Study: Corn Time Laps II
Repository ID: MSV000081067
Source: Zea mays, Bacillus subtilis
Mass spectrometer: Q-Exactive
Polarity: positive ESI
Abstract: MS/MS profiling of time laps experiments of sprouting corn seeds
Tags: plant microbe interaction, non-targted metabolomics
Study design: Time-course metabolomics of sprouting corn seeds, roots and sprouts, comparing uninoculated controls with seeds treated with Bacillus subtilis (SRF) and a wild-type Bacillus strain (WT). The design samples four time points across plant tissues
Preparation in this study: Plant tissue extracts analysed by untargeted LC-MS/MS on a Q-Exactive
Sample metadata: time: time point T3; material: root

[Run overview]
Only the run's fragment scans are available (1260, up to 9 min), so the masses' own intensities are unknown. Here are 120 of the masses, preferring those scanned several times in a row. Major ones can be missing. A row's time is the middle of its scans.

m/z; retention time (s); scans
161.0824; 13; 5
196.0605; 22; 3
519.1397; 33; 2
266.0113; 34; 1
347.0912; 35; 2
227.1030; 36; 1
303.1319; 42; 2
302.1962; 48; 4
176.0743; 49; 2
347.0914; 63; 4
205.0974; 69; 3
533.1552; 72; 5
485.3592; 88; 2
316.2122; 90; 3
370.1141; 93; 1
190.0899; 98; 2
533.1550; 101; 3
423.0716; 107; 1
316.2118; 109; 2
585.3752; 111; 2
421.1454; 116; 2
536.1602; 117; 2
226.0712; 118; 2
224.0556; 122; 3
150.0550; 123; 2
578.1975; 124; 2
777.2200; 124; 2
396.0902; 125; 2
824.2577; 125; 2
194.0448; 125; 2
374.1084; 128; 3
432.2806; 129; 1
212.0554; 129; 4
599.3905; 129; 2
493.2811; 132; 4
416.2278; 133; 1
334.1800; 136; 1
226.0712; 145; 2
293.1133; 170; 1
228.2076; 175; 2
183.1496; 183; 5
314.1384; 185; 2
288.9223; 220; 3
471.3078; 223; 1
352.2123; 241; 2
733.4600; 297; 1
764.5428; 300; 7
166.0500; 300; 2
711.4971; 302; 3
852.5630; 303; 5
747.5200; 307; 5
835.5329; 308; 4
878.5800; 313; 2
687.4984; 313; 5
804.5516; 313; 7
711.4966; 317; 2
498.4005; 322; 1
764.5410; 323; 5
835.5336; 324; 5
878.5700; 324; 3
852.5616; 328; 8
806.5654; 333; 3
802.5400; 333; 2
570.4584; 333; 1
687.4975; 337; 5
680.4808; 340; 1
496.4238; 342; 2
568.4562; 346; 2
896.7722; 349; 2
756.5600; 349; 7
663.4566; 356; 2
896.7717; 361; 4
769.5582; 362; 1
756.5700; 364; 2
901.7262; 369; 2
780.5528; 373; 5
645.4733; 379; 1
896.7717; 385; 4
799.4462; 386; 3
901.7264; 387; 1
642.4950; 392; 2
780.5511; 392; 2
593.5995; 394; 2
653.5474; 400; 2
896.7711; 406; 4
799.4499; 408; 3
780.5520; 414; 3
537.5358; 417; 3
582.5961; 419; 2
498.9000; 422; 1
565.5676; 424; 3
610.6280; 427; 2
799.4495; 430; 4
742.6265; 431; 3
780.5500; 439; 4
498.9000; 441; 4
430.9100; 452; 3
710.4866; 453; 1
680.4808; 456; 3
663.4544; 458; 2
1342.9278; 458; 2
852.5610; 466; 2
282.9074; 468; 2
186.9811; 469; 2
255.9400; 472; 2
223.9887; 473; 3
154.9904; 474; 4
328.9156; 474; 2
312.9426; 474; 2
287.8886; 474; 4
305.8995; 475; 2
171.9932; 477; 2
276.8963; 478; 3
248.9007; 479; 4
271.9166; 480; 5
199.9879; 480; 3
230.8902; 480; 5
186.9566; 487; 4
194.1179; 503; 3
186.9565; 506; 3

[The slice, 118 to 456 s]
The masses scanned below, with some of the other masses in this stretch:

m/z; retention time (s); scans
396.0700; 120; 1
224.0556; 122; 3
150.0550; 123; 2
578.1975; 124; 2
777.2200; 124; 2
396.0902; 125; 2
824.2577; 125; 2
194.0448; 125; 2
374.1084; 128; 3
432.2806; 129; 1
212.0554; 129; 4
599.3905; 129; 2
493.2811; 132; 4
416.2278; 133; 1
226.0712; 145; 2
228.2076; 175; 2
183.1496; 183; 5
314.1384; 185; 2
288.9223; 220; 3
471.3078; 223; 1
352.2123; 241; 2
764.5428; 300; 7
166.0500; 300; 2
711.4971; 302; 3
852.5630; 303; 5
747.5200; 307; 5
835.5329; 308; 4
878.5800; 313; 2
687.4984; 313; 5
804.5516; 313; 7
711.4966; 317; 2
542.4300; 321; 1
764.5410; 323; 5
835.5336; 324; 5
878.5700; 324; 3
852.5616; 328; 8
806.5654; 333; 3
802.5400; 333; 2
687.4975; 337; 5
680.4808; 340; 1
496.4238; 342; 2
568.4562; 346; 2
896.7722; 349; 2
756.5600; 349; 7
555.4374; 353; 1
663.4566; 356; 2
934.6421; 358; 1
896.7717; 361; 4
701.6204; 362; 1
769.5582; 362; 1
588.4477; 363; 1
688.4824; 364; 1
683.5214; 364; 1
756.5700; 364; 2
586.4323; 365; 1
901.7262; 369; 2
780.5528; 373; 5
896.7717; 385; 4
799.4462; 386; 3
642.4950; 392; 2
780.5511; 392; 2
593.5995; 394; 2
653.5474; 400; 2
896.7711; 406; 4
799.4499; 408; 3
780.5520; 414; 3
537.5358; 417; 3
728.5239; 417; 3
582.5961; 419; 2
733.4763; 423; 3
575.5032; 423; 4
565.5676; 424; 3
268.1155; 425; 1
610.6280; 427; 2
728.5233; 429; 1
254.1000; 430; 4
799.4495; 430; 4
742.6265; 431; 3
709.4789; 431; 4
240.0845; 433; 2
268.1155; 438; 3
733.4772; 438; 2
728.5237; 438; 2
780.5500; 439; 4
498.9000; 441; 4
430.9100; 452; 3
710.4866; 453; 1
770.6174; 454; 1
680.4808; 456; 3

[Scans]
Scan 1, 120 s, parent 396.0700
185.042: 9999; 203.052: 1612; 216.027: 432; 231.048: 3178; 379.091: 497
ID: Tentative composition C15H19KNO9+. This ion alone may not settle the call.

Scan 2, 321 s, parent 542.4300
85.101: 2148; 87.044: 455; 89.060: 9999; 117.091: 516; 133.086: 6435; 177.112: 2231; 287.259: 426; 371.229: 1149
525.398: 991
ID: Tentatively CCCCCCCCCCCOCCOCCOCCOCCOCCOCCOCCOCCO or a related isomer (C27H56O9, [M+NH4]+). Estimated probability 0.51.
Assigned peaks:
- 525.398 = C27H57O9+ (loss of NH3)
- 371.229 = C16H35O9+
- 287.259 = C17H35O3+
- 177.112 = C8H17O4+
- 133.086 = C6H13O3+
- 117.091 = C6H13O2+
- 89.060 = C4H9O2+
- 87.044 = C4H7O2+
- 85.101 = C6H13+

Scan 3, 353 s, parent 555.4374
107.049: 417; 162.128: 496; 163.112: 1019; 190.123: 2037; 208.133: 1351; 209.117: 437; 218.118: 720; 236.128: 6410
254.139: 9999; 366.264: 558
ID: Tentative composition C31H59N2O6+. Estimated probability 0.57.
Assigned peaks:
- 366.264 = C21H36NO4+
- 254.139 = C13H20NO4+
- 236.128 = C13H18NO3+
- 218.118 = C13H16NO2+
- 209.117 = C12H17O3+
- 208.133 = C12H18NO2+
- 190.123 = C12H16NO+
- 163.112 = C11H15O+
- 162.128 = C11H16N+
- 107.049 = C7H7O+

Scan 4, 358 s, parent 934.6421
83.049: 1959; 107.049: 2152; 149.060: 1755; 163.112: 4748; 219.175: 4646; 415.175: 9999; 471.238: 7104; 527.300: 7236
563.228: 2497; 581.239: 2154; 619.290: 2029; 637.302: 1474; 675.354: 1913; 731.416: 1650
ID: [M+NH4]+ of C56H84O10, probably CC(C)(C)c1cc(CCC(=O)OCC(CO)(COC(=O)CCc2cc(C(C)(C)C)c(O)c(C(C)(C)C)c2)COC(=O)CCc2cc(C(C)(C)C)c(O)c(C(C)(C)C)c2)cc(C(C)(C)C)c1O. Estimated probability 0.75.
Assigned peaks:
- 637.302 = C36H45O10+
- 581.239 = C32H37O10+
- 527.300 = C31H43O7+
- 471.238 = C27H35O7+
- 415.175 = C23H27O7+
- 219.175 = C15H23O+
- 163.112 = C11H15O+
- 149.060 = C9H9O2+
- 107.049 = C7H7O+ hydroxybenzyl
- 83.049 = C5H7O+
Ranked candidates for C56H84O10 [M+NH4]+:
- 0.75 CC(C)(C)c1cc(CCC(=O)OCC(CO)(COC(=O)CCc2cc(C(C)(C)C)c(O)c(C(C)(C)C)c2)COC(=O)CCc2cc(C(C)(C)C)c(O)c(C(C)(C)C)c2)cc(C(C)(C)C)c1O
- 0.25 other

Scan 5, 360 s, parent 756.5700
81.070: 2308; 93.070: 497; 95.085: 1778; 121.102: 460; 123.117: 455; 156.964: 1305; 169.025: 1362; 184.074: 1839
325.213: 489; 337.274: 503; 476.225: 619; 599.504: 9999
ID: Candidate ion formulas, none certain: C46H79NO5P+, score 0.15. Fragments with one fitting formula: 95.085 C7H11+, 81.070 C6H9+.

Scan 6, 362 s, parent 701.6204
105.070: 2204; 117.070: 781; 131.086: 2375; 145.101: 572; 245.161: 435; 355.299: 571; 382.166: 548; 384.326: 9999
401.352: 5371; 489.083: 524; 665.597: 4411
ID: Tentatively CCCCCCC(O)CCCCCCCCCCC(=O)NCc1cccc(CNC(=O)CCCCCCCCCCC(O)CCCCCC)c1 or a related isomer (C44H80N2O4, [M+H]+). Estimated probability 0.52.
Assigned peaks:
- 665.597 = C44H77N2O2+ (loss of 2 H2O)
- 401.352 = C26H45N2O+
- 384.326 = C26H42NO+
- 355.299 = C25H39O+
- 145.101 = C11H13+
- 131.086 = C10H11+
- 117.070 = C9H9+
- 105.070 = C8H9+

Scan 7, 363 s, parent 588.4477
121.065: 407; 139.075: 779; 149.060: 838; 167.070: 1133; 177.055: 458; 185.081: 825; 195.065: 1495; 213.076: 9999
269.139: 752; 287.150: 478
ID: C32H62NO8+; most likely C32H58O8 as [M+NH4]+. No structure assigned. Estimated probability 0.88.
Assigned peaks:
- 287.150 = C14H23O6+
- 269.139 = C14H21O5+
- 213.076 = C10H13O5+
- 195.065 = C10H11O4+
- 185.081 = C9H13O4+
- 177.055 = C10H9O3+
- 167.070 = C9H11O3+
- 149.060 = C9H9O2+
- 139.075 = C8H11O2+
- 121.065 = C8H9O+
Ranked candidates for C32H58O8 [M+NH4]+:
- 0.27 tris(2-ethylhexyl) 2-acetyloxypropane-1,2,3-tricarboxylate, CCCCC(CC)COC(=O)CC(CC(=O)OCC(CC)CCCC)(OC(C)=O)C(=O)OCC(CC)CCCC
- 0.73 other

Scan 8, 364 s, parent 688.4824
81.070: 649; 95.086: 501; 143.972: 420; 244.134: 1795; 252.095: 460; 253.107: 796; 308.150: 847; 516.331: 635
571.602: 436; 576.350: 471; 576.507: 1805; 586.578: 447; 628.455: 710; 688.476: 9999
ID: Fragments with one fitting formula: 95.086 C7H11+, 81.070 C6H9+.

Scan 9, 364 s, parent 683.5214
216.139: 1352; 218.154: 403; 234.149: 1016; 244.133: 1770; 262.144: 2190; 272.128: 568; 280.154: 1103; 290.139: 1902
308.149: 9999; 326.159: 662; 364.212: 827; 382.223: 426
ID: Tentative composition C38H71N2O8+. Estimated probability 0.58.
Assigned peaks:
- 382.223 = C20H32NO6+
- 364.212 = C20H30NO5+
- 326.159 = C16H24NO6+
- 308.149 = C16H22NO5+
- 290.139 = C16H20NO4+
- 280.154 = C15H22NO4+
- 272.128 = C16H18NO3+
- 262.144 = C15H20NO3+
- 244.133 = C15H18NO2+
- 234.149 = C14H20NO2+
- 218.154 = C14H20NO+
- 216.139 = C14H18NO+

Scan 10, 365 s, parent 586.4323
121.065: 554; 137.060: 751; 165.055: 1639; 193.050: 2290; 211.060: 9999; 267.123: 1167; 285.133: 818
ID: Tentative composition C32H60NO8+. Estimated probability 0.62.
Assigned peaks:
- 285.133 = C14H21O6+
- 267.123 = C14H19O5+
- 211.060 = C10H11O5+
- 193.050 = C10H9O4+
- 165.055 = C9H9O3+
- 137.060 = C8H9O2+
- 121.065 = C8H9O+

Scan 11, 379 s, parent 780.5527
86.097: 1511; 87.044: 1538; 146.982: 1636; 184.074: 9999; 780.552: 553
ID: Likely the lipid PC 36:5 (C44H78NO8P, [M+H]+). Estimated probability 0.80.
Assigned peaks:
- 780.552 = C44H79NO8P+ precursor
- 184.074 = C5H15NO4P+
- 87.044 = C4H7O2+
- 86.097 = C5H12N+

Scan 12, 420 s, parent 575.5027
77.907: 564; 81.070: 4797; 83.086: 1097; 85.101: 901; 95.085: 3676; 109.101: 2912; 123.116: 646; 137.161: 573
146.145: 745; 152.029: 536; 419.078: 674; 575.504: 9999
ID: Tentative composition C37H67O4+. The call may need more than this one scan. Estimated probability 0.75.
Assigned peaks:
- 575.504 = C37H67O4+ precursor
- 123.116 = C9H15+
- 109.101 = C8H13+
- 95.085 = C7H11+
- 85.101 = C6H13+
- 83.086 = C6H11+
- 81.070 = C6H9+

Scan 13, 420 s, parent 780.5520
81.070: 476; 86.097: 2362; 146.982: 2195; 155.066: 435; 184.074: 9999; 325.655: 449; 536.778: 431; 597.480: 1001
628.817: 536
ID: Likely the lipid PC 36:5 (C44H78NO8P, [M+H]+). Estimated probability 0.81.
Assigned peaks:
- 184.074 = C5H15NO4P+
- 86.097 = C5H12N+
- 81.070 = C6H9+

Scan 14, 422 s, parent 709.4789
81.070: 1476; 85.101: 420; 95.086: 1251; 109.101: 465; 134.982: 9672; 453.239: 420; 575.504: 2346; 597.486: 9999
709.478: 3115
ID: C38H71NaO8P+; most likely C38H71O8P as [M+Na]+. No structure assigned. Estimated probability 0.99. Class: Glycerophospholipids.
Assigned peaks:
- 709.478 = C38H71NaO8P+ precursor
- 453.239 = C22H39NaO6P+
- 134.982 = CH5NaO4P+
- 109.101 = C8H13+
- 95.086 = C7H11+
- 85.101 = C6H13+
- 81.070 = C6H9+

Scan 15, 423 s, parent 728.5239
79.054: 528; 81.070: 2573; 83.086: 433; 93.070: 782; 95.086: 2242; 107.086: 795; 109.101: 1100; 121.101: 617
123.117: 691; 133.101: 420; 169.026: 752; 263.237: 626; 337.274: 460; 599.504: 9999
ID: Likely CCCCCC=CCC=CCCCCCCCC(=O)OCC(COP(=O)(O)OC)OC(=O)CCCCCCCC=CCC=CCCCCC or a close isomer (C40H71O8P, [M+NH4]+). Estimated probability 0.74. Class: Glycerophospholipids.
Assigned peaks:
- 599.504 = C39H67O4+
- 337.274 = C21H37O3+
- 263.237 = C18H31O+
- 169.026 = C4H10O5P+
- 133.101 = C10H13+
- 123.117 = C9H15+
- 121.101 = C9H13+
- 109.101 = C8H13+
- 107.086 = C8H11+
- 95.086 = C7H11+
- 93.070 = C7H9+
- 83.086 = C6H11+
- 81.070 = C6H9+
- 79.054 = C6H7+

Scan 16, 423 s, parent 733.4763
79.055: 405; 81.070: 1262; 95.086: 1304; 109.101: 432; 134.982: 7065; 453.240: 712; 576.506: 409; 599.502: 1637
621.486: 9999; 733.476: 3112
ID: Tentative composition C40H71NaO8P+. Estimated probability 0.76.
Assigned peaks:
- 733.476 = C40H71NaO8P+ precursor
- 134.982 = CH5NaO4P+
- 109.101 = C8H13+
- 95.086 = C7H11+
- 81.070 = C6H9+
- 79.055 = C6H7+

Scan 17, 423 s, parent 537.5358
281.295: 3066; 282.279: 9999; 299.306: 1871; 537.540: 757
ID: Likely N-[2-(hexadecanoylamino)ethyl]hexadecanamide, CCCCCCCCCCCCCCCC(=O)NCCNC(=O)CCCCCCCCCCCCCCC or a close isomer (C34H68N2O2, [M+H]+). Estimated probability 0.73.
Assigned peaks:
- 537.540 = C34H69N2O2+ precursor
- 299.306 = C18H39N2O+
- 282.279 = C18H36NO+
- 281.295 = C18H37N2+

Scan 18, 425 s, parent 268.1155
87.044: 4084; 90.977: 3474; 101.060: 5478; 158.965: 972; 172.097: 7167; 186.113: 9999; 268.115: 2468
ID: C11H19NNaO5+; most likely C11H19NO5 as [M+Na]+. No structure assigned. Estimated probability 0.82. Class: Carboxylic acids and derivatives. This ion alone may not settle the call.
Assigned peaks:
- 268.115 = C11H19NNaO5+ precursor
- 186.113 = C9H16NO3+ (loss of C2H3NaO2)
- 172.097 = C8H14NO3+ (loss of C3H5NaO2)
- 101.060 = C5H9O2+
- 87.044 = C4H7O2+

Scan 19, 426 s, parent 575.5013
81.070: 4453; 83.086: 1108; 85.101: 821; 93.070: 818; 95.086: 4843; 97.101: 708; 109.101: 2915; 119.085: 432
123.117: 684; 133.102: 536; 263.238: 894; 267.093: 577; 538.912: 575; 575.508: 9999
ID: Candidate ion formulas, none certain: C37H67O4+, score 0.27; C32H67N2O6+, score 0.19. Fragments with one fitting formula: 133.102 C10H13+, 123.117 C9H15+, 119.085 C9H11+, 109.101 C8H13+, 97.101 C7H13+, 95.086 C7H11+, 93.070 C7H9+, 85.101 C6H13+, 83.086 C6H11+, 81.070 C6H9+.

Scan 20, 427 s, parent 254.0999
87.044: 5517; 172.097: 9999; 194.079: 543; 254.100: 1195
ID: Tentatively 2-[acetyl(2-acetyloxyethyl)amino]ethyl acetate, CC(=O)OCCN(CCOC(C)=O)C(C)=O (C10H17NO5, [M+Na]+). Estimated probability 0.65.
Assigned peaks:
- 254.100 = C10H17NNaO5+ precursor
- 194.079 = C8H13NNaO3+ (loss of C2H4O2)
- 172.097 = C8H14NO3+ (loss of C2H3NaO2)
- 87.044 = C4H7O2+
Ranked candidates for C10H17NO5 [M+Na]+:
- 0.65 2-[acetyl(2-acetyloxyethyl)amino]ethyl acetate, CC(=O)OCCN(CCOC(C)=O)C(C)=O
- 0.35 other

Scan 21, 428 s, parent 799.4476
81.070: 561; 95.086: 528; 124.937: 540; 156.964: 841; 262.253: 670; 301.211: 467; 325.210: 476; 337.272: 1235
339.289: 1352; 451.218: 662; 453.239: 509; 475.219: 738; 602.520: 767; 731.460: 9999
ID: Fragments with one fitting formula: 95.086 C7H11+, 81.070 C6H9+.

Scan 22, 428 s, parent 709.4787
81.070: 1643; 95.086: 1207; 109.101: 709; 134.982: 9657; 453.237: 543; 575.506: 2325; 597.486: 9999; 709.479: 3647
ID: C38H71NaO8P+; most likely C38H71O8P as [M+Na]+. No structure assigned. Estimated probability 0.99. Class: Glycerophospholipids.
Assigned peaks:
- 709.479 = C38H71NaO8P+ precursor
- 575.506 = C37H67O4+
- 453.237 = C22H39NaO6P+
- 134.982 = CH5NaO4P+
- 109.101 = C8H13+
- 95.086 = C7H11+
- 81.070 = C6H9+

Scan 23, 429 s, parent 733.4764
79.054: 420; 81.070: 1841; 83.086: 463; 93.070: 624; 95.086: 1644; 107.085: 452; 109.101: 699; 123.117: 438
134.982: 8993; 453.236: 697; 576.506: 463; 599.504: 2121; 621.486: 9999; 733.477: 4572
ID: Tentative composition C40H71NaO8P+. Estimated probability 0.76.
Assigned peaks:
- 733.477 = C40H71NaO8P+ precursor
- 453.236 = C22H39NaO6P+
- 134.982 = CH5NaO4P+
- 123.117 = C9H15+
- 109.101 = C8H13+
- 107.085 = C8H11+
- 95.086 = C7H11+
- 93.070 = C7H9+
- 83.086 = C6H11+
- 81.070 = C6H9+
- 79.054 = C6H7+

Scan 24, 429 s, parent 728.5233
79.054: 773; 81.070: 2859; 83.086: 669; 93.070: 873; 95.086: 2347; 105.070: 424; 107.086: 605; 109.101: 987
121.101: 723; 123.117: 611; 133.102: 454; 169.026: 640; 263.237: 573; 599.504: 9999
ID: Likely CCCCCC=CCC=CCCCCCCCC(=O)OCC(COP(=O)(O)OC)OC(=O)CCCCCCCC=CCC=CCCCCC or a close isomer (C40H71O8P, [M+NH4]+). Estimated probability 0.74.
Assigned peaks:
- 599.504 = C39H67O4+
- 263.237 = C18H31O+
- 169.026 = C4H10O5P+
- 133.102 = C10H13+
- 123.117 = C9H15+
- 121.101 = C9H13+
- 109.101 = C8H13+
- 107.086 = C8H11+
- 105.070 = C8H9+
- 95.086 = C7H11+
- 93.070 = C7H9+
- 83.086 = C6H11+
- 81.070 = C6H9+
- 79.054 = C6H7+

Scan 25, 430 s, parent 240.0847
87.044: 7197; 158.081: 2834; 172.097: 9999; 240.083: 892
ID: Candidate ion formulas, none certain: C9H15NNaO5+, score 0.21. Fragments with one fitting formula: 172.097 C8H14NO3+, 158.081 C7H12NO3+, 87.044 C4H7O2+.

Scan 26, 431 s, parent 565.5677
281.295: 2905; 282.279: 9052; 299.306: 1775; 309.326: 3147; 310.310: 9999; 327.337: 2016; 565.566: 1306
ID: Likely N-[2-(hexadecanoylamino)ethyl]octadecanamide, CCCCCCCCCCCCCCCCCC(=O)NCCNC(=O)CCCCCCCCCCCCCCC or a close isomer (C36H72N2O2, [M+H]+). Estimated probability 0.73. Class: Fatty Acyls.
Assigned peaks:
- 565.566 = C36H73N2O2+ precursor
- 327.337 = C20H43N2O+
- 310.310 = C20H40NO+
- 309.326 = C20H41N2+
- 299.306 = C18H39N2O+
- 282.279 = C18H36NO+
- 281.295 = C18H37N2+

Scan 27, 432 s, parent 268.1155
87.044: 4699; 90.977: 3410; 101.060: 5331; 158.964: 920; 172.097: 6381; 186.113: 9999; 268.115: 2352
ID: C11H19NNaO5+; most likely C11H19NO5 as [M+Na]+. No structure assigned. This ion alone may not settle the call. Estimated probability 0.83.
Assigned peaks:
- 268.115 = C11H19NNaO5+ precursor
- 186.113 = C9H16NO3+ (loss of C2H3NaO2)
- 172.097 = C8H14NO3+ (loss of C3H5NaO2)
- 101.060 = C5H9O2+
- 87.044 = C4H7O2+

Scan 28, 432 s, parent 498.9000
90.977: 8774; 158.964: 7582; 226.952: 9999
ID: Likely salt cluster ion. Estimated probability 0.96.

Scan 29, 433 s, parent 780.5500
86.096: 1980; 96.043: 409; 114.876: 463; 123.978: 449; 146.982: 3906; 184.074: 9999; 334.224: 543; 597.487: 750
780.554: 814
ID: Likely the lipid PC 36:5 (C44H78NO8P, [M+H]+). Estimated probability 0.80.
Assigned peaks:
- 780.554 = C44H79NO8P+ precursor
- 184.074 = C5H15NO4P+
- 86.096 = C5H12N+

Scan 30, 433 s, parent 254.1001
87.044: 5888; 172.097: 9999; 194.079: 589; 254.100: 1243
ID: Tentatively 2-[acetyl(2-acetyloxyethyl)amino]ethyl acetate, CC(=O)OCCN(CCOC(C)=O)C(C)=O (C10H17NO5, [M+Na]+). Estimated probability 0.65. Class: Carboxylic acids and derivatives.
Assigned peaks:
- 254.100 = C10H17NNaO5+ precursor
- 194.079 = C8H13NNaO3+ (loss of C2H4O2)
- 172.097 = C8H14NO3+ (loss of C2H3NaO2)
- 87.044 = C4H7O2+
Ranked candidates for C10H17NO5 [M+Na]+:
- 0.65 2-[acetyl(2-acetyloxyethyl)amino]ethyl acetate, CC(=O)OCCN(CCOC(C)=O)C(C)=O
- 0.35 other

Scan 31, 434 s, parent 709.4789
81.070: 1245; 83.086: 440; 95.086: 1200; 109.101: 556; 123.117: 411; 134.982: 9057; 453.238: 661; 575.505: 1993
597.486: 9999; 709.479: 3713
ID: C38H71NaO8P+; most likely C38H71O8P as [M+Na]+. No structure assigned. Estimated probability 0.99.
Assigned peaks:
- 709.479 = C38H71NaO8P+ precursor
- 575.505 = C37H67O4+
- 453.238 = C22H39NaO6P+
- 134.982 = CH5NaO4P+
- 123.117 = C9H15+
- 109.101 = C8H13+
- 95.086 = C7H11+
- 83.086 = C6H11+
- 81.070 = C6H9+

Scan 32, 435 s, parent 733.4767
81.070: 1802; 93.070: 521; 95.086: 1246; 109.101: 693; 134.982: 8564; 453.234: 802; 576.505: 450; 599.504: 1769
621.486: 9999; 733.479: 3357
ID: Tentative composition C40H71NaO8P+. Estimated probability 0.76. Class: Glycerophospholipids.
Assigned peaks:
- 733.479 = C40H71NaO8P+ precursor
- 134.982 = CH5NaO4P+
- 109.101 = C8H13+
- 95.086 = C7H11+
- 93.070 = C7H9+
- 81.070 = C6H9+

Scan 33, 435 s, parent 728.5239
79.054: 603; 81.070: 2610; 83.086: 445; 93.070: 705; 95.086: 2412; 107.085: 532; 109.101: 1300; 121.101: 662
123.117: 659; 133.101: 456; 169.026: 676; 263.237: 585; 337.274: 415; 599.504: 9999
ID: Likely CCCCCC=CCC=CCCCCCCCC(=O)OCC(COP(=O)(O)OC)OC(=O)CCCCCCCC=CCC=CCCCCC or a close isomer (C40H71O8P, [M+NH4]+). Estimated probability 0.74. Class: Glycerophospholipids.
Assigned peaks:
- 599.504 = C39H67O4+
- 337.274 = C21H37O3+
- 263.237 = C18H31O+
- 169.026 = C4H10O5P+
- 133.101 = C10H13+
- 123.117 = C9H15+
- 121.101 = C9H13+
- 109.101 = C8H13+
- 107.085 = C8H11+
- 95.086 = C7H11+
- 93.070 = C7H9+
- 83.086 = C6H11+
- 81.070 = C6H9+
- 79.054 = C6H7+

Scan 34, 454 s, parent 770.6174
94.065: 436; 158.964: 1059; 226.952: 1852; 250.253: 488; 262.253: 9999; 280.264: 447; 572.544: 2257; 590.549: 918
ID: Tentative composition C44H84NO9+. This scan alone may not settle the call. Estimated probability 0.65.
Assigned peaks:
- 590.549 = C38H72NO3+
- 280.264 = C18H34NO+
- 262.253 = C18H32N+
- 250.253 = C17H32N+
- 94.065 = C6H8N+

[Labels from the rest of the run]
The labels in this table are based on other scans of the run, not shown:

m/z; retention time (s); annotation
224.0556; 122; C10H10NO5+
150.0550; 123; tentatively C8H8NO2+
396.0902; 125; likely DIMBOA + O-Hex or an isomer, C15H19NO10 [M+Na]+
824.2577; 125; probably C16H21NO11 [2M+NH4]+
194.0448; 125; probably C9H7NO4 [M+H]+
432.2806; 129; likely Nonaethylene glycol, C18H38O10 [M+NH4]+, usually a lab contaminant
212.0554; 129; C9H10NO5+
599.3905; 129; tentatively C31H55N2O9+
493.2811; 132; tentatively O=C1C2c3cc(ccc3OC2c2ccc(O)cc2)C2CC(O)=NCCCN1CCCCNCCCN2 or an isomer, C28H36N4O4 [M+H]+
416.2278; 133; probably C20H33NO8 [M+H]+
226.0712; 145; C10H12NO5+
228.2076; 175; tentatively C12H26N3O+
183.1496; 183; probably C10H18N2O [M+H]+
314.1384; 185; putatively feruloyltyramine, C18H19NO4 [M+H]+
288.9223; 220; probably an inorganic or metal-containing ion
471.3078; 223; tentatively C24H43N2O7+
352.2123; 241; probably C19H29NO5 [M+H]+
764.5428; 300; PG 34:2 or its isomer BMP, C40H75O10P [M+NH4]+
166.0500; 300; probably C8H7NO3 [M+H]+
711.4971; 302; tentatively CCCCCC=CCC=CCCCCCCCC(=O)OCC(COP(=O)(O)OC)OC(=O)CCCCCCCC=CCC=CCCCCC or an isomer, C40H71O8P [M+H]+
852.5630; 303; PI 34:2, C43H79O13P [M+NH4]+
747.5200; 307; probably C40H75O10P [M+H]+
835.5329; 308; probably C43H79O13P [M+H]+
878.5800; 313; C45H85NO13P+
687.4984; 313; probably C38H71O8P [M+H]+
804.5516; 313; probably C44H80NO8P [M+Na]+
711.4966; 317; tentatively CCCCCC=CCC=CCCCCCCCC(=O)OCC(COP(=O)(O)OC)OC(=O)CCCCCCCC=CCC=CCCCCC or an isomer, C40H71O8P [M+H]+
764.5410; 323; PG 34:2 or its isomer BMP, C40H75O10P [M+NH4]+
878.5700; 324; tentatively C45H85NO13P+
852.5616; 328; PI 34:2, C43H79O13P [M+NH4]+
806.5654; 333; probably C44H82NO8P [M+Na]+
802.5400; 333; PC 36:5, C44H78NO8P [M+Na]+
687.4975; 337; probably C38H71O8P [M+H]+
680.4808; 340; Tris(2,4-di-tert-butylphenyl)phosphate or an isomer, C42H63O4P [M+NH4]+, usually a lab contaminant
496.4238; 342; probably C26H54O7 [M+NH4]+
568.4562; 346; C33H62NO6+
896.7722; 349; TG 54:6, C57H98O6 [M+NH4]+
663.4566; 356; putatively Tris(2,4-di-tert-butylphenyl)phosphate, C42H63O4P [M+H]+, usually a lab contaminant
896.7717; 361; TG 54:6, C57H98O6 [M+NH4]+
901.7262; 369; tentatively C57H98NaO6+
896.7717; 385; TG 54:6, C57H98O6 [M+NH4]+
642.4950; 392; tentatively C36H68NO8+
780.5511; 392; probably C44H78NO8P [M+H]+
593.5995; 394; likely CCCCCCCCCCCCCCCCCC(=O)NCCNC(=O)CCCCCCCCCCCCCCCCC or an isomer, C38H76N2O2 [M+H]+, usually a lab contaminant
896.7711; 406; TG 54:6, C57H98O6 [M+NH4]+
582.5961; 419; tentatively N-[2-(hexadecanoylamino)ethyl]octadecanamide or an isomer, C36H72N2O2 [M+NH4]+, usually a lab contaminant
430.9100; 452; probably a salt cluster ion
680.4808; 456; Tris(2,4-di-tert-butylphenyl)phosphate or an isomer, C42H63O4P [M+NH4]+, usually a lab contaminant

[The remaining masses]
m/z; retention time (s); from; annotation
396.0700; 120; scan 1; tentatively C15H19KNO9+
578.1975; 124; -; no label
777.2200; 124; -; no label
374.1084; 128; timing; probably [M+H]+ of the molecule that gives 396.0902 (likely DIMBOA + O-Hex or an isomer)
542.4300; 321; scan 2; tentatively CCCCCCCCCCCOCCOCCOCCOCCOCCOCCOCCOCCO or an isomer, C27H56O9 [M+NH4]+, usually a lab contaminant
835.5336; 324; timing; probably [M+H]+ of the molecule that gives 852.5616 (PI 34:2)
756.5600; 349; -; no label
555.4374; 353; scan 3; tentatively C31H59N2O6+
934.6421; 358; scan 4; likely CC(C)(C)c1cc(CCC(=O)OCC(CO)(COC(=O)CCc2cc(C(C)(C)C)c(O)c(C(C)(C)C)c2)COC(=O)CCc2cc(C(C)(C)C)c(O)c(C(C)(C)C)c2)cc(C(C)(C)C)c1O, C56H84O10 [M+NH4]+, usually a lab contaminant
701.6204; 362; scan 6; tentatively CCCCCCC(O)CCCCCCCCCCC(=O)NCc1cccc(CNC(=O)CCCCCCCCCCC(O)CCCCCC)c1 or an isomer, C44H80N2O4 [M+H]+, usually a lab contaminant
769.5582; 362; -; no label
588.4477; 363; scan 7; probably C32H58O8 [M+NH4]+
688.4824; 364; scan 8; no label
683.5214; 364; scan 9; tentatively C38H71N2O8+
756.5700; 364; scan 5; no label
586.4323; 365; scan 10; tentatively C32H60NO8+
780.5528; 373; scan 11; likely PC 36:5, C44H78NO8P [M+H]+
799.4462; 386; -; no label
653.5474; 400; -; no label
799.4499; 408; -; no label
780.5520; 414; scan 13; likely PC 36:5, C44H78NO8P [M+H]+
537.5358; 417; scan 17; likely N-[2-(hexadecanoylamino)ethyl]hexadecanamide or an isomer, C34H68N2O2 [M+H]+, usually a lab contaminant
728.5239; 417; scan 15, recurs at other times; likely CCCCCC=CCC=CCCCCCCCC(=O)OCC(COP(=O)(O)OC)OC(=O)CCCCCCCC=CCC=CCCCCC or an isomer, C40H71O8P [M+NH4]+ (perhaps background, or a peak's tail)
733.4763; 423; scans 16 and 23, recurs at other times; tentatively C40H71NaO8P+ (perhaps background, or a peak's tail)
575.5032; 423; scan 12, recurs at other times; tentatively C37H67O4+ (perhaps background, or a peak's tail)
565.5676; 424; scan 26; likely N-[2-(hexadecanoylamino)ethyl]octadecanamide or an isomer, C36H72N2O2 [M+H]+, usually a lab contaminant
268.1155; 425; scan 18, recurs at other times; probably C11H19NO5 [M+Na]+ (perhaps background, or a peak's tail)
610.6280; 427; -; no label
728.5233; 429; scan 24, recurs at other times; likely CCCCCC=CCC=CCCCCCCCC(=O)OCC(COP(=O)(O)OC)OC(=O)CCCCCCCC=CCC=CCCCCC or an isomer, C40H71O8P [M+NH4]+ (perhaps background, or a peak's tail)
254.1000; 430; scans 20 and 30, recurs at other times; tentatively 2-[acetyl(2-acetyloxyethyl)amino]ethyl acetate, C10H17NO5 [M+Na]+, usually a lab contaminant (perhaps background, or a peak's tail)
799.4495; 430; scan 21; no label
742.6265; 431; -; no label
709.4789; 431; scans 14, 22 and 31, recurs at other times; probably C38H71O8P [M+Na]+ (perhaps background, or a peak's tail)
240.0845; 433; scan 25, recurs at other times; no label (perhaps background, or a peak's tail)
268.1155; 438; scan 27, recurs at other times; probably C11H19NO5 [M+Na]+ (perhaps background, or a peak's tail)
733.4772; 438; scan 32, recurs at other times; tentatively C40H71NaO8P+ (perhaps background, or a peak's tail)
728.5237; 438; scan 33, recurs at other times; likely CCCCCC=CCC=CCCCCCCCC(=O)OCC(COP(=O)(O)OC)OC(=O)CCCCCCCC=CCC=CCCCCC or an isomer, C40H71O8P [M+NH4]+ (perhaps background, or a peak's tail)
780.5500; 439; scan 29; likely PC 36:5, C44H78NO8P [M+H]+
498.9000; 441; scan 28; probably a salt cluster ion
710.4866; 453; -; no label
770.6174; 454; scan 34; tentatively C44H84NO9+

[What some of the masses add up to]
- At 125 s, 2 masses probably come from one molecule, likely DIMBOA + O-Hex or an isomer (C15H19NO10): 396.0902 [M+Na]+ and 374.1084 [M+H]+.
- At 328 s, 2 masses probably come from one molecule, PI 34:2 (C43H79O13P): 852.5616 [M+NH4]+ and 835.5336 [M+H]+.